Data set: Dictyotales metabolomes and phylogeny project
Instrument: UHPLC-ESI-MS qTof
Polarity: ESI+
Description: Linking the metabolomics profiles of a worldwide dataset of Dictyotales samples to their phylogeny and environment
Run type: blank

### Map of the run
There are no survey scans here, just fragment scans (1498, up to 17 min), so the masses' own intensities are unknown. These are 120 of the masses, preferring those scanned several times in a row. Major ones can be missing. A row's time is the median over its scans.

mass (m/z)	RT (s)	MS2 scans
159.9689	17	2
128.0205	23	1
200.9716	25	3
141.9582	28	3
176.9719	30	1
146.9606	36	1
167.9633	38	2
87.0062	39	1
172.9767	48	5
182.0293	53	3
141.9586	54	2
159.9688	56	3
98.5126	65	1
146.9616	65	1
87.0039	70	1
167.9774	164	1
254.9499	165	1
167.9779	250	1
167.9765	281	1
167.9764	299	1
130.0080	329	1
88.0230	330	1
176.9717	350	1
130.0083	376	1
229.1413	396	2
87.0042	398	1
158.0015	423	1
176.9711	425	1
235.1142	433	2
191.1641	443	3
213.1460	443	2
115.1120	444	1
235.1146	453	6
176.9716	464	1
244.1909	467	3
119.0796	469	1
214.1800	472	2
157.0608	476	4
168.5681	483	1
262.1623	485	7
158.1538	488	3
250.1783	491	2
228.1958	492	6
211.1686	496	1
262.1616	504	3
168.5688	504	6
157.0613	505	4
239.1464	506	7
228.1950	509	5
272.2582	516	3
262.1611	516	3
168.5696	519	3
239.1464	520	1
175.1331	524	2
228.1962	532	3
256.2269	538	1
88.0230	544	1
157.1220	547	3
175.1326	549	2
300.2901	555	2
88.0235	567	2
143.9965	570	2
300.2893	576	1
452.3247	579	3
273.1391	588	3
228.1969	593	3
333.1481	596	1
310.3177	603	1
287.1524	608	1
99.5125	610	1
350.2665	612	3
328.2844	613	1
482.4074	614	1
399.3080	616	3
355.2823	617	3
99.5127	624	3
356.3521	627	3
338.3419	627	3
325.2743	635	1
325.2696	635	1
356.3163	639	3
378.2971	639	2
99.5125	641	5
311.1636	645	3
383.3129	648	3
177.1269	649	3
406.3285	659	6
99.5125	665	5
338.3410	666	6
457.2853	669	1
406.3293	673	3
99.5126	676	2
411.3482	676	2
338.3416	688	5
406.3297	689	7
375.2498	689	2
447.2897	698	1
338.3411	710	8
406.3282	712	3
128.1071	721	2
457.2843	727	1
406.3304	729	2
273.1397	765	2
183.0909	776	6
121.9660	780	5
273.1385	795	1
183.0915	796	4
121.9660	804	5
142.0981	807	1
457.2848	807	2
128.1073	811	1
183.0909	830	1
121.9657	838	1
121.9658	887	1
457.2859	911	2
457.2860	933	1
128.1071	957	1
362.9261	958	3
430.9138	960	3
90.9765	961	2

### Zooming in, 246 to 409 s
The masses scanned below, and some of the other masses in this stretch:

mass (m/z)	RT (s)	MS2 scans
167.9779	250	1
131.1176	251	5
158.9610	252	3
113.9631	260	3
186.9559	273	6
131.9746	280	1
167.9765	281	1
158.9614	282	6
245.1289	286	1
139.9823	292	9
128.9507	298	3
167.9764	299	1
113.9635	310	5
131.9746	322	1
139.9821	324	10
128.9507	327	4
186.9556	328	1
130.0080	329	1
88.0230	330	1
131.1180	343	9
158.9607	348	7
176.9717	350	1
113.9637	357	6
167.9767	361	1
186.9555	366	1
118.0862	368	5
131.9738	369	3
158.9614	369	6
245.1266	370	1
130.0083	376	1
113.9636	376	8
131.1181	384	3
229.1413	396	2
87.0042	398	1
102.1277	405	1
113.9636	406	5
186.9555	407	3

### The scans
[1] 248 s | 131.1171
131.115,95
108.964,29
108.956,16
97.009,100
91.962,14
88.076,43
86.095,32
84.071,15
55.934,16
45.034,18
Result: Tentative composition C6H15N2O+. A better scan would help confirm this.

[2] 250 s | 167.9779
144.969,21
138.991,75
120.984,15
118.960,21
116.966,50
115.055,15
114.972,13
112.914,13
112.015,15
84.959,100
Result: Likely inorganic or metal-containing ion.

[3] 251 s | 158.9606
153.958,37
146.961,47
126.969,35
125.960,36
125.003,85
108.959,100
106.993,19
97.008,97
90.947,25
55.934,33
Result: Likely inorganic or metal-containing ion.

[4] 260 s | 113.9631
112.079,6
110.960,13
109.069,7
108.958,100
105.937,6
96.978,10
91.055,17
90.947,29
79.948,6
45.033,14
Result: Likely inorganic or metal-containing ion.

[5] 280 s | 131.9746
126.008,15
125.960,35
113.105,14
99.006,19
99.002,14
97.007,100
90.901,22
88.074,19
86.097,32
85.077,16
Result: Formula: undetermined. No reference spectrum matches.

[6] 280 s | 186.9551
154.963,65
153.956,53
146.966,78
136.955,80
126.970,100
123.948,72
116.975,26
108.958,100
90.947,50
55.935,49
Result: Likely inorganic or metal-containing ion.

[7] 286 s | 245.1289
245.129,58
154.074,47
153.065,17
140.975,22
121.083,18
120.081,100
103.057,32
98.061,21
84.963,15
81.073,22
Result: The ion is C14H17N2O2+. Much of the strong signal is not assigned to this ion.

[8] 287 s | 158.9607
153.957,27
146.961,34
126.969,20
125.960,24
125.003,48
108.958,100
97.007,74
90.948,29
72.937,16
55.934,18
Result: Likely inorganic or metal-containing ion.

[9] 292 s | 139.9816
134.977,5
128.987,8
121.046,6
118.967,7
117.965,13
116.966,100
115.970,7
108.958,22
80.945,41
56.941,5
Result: Likely inorganic or metal-containing ion.

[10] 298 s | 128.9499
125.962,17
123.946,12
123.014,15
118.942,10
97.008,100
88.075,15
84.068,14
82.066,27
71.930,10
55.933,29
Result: Tentative composition C2H3Cl2O2+. A better scan would help confirm this. Much of the strong signal is not assigned to this ion.

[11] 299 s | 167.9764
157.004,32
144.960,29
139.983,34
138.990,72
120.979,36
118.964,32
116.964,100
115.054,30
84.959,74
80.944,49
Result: Mass differences fit CO to 139.983. Formula: undetermined. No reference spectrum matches.

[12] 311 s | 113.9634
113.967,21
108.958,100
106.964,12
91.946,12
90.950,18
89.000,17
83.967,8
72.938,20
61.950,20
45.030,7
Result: Likely inorganic or metal-containing ion.

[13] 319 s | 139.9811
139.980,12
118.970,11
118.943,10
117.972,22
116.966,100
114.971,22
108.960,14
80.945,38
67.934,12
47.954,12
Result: Likely inorganic or metal-containing ion.

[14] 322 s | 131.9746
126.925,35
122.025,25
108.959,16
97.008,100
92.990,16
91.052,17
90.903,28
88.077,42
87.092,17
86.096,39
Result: Formula: undetermined. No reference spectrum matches.

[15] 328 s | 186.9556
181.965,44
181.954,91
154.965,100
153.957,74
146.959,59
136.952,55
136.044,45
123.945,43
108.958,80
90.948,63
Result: Tentative composition C4H5Cl2O4+. Much of the strong signal is not assigned to this ion.

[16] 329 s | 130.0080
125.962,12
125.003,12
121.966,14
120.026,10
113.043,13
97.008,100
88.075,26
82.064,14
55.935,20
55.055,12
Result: Formula: undetermined. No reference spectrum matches.

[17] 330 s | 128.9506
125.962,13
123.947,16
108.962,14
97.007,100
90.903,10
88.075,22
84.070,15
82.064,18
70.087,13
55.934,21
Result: Tentative composition C2H3Cl2O2+. A better scan would help confirm this. Much of the strong signal is not assigned to this ion.

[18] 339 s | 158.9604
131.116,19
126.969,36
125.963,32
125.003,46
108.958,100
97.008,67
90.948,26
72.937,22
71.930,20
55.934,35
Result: Likely inorganic or metal-containing ion.

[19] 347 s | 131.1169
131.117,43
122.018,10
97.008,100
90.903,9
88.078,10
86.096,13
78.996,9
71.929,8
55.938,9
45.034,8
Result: Tentative composition C6H15N2O+. A better scan would help confirm this. Much of the strong signal is not assigned to this ion.

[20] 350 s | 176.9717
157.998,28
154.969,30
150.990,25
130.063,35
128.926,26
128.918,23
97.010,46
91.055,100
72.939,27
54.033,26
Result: Likely inorganic or metal-containing ion.

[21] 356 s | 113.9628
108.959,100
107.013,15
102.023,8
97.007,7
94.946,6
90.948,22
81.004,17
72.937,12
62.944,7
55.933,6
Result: Likely inorganic or metal-containing ion.

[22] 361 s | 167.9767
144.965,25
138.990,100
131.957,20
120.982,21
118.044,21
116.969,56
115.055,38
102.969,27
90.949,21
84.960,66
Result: Mass differences fit 2 H2O to 131.957. Formula: undetermined. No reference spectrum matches.

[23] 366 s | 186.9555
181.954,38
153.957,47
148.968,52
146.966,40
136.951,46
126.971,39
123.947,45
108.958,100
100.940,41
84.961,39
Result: Likely inorganic or metal-containing ion.

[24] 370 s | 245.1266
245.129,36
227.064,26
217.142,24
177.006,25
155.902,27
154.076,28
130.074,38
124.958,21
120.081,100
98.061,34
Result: The ion is C14H17N2O2+. A better scan would help confirm this. Much of the strong signal is not assigned to this ion.

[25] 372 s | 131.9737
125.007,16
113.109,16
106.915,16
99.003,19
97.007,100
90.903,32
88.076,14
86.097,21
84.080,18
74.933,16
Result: Formula: undetermined. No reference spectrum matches.

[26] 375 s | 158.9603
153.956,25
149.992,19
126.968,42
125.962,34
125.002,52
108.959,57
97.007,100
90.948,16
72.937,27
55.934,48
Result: Likely inorganic or metal-containing ion.

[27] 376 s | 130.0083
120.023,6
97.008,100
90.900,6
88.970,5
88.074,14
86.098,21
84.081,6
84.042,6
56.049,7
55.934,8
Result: Formula: undetermined. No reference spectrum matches.

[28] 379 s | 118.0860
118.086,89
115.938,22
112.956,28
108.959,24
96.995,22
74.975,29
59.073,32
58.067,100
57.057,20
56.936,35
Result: The ion is C5H12NO2+.

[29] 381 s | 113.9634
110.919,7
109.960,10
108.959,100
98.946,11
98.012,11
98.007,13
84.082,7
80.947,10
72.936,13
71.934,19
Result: Likely inorganic or metal-containing ion.

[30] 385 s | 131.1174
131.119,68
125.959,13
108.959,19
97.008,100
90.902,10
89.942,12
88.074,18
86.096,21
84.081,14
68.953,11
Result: Tentative composition C6H15N2O+. Much of the strong signal is not assigned to this ion.

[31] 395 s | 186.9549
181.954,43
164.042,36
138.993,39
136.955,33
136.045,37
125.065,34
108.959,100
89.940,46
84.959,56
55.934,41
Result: Likely inorganic or metal-containing ion.

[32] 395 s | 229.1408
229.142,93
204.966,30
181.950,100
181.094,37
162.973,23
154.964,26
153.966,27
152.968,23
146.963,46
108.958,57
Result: The ion is C10H22NaO4+. Another ion of the same compound would help confirm this. Much of the strong signal is not assigned to this ion.

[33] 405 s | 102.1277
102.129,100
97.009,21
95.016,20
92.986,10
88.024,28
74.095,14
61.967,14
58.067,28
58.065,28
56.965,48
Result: C6H16N+; most likely C6H15N as [M+H]+. No structure assigned. Much of the strong signal is not assigned to this ion.

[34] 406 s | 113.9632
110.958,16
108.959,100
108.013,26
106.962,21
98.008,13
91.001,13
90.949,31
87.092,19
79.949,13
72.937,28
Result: Likely inorganic or metal-containing ion.

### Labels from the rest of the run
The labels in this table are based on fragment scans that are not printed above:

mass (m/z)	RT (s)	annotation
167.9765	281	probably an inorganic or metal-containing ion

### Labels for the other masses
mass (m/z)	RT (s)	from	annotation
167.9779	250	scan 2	probably an inorganic or metal-containing ion
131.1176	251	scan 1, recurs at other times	tentatively C6H15N2O+ (perhaps background, or a peak's tail)
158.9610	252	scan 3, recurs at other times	probably an inorganic or metal-containing ion (perhaps background, or a peak's tail)
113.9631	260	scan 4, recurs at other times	probably an inorganic or metal-containing ion (perhaps background, or a peak's tail)
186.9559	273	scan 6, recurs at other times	probably an inorganic or metal-containing ion (perhaps background, or a peak's tail)
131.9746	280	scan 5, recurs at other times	unlabelled (perhaps background, or a peak's tail)
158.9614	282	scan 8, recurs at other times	probably an inorganic or metal-containing ion (perhaps background, or a peak's tail)
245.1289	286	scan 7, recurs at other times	probably C14H17N2O2+ (the spectrum may be mixed) (perhaps background, or a peak's tail)
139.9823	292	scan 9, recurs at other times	probably an inorganic or metal-containing ion (perhaps background, or a peak's tail)
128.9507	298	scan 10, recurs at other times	tentatively C2H3Cl2O2+ (the spectrum may be mixed) (perhaps background, or a peak's tail)
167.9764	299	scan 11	unlabelled
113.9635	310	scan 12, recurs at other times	probably an inorganic or metal-containing ion (perhaps background, or a peak's tail)
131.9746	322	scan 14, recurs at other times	unlabelled (perhaps background, or a peak's tail)
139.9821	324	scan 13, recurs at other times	probably an inorganic or metal-containing ion (perhaps background, or a peak's tail)
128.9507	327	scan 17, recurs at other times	tentatively C2H3Cl2O2+ (the spectrum may be mixed) (perhaps background, or a peak's tail)
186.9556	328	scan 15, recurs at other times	tentatively C4H5Cl2O4+ (the spectrum may be mixed) (perhaps background, or a peak's tail)
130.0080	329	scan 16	unlabelled
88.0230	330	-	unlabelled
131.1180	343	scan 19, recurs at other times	tentatively C6H15N2O+ (the spectrum may be mixed) (perhaps background, or a peak's tail)
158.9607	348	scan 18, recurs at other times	probably an inorganic or metal-containing ion (perhaps background, or a peak's tail)
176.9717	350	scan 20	probably an inorganic or metal-containing ion
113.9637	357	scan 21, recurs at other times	probably an inorganic or metal-containing ion (perhaps background, or a peak's tail)
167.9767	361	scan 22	unlabelled
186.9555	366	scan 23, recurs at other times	probably an inorganic or metal-containing ion (perhaps background, or a peak's tail)
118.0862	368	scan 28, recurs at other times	probably C5H12NO2+ (perhaps background, or a peak's tail)
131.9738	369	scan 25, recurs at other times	unlabelled (perhaps background, or a peak's tail)
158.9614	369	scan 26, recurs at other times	probably an inorganic or metal-containing ion (perhaps background, or a peak's tail)
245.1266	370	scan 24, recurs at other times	probably C14H17N2O2+ (the spectrum may be mixed) (perhaps background, or a peak's tail)
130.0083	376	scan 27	unlabelled
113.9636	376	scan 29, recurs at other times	probably an inorganic or metal-containing ion (perhaps background, or a peak's tail)
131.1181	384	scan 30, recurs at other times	tentatively C6H15N2O+ (the spectrum may be mixed) (perhaps background, or a peak's tail)
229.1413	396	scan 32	probably C10H22NaO4+ (the spectrum may be mixed)
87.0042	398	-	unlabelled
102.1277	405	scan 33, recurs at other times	probably C6H15N [M+H]+ (the spectrum may be mixed) (perhaps background, or a peak's tail)
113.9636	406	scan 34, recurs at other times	probably an inorganic or metal-containing ion (perhaps background, or a peak's tail)
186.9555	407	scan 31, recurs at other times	probably an inorganic or metal-containing ion (perhaps background, or a peak's tail)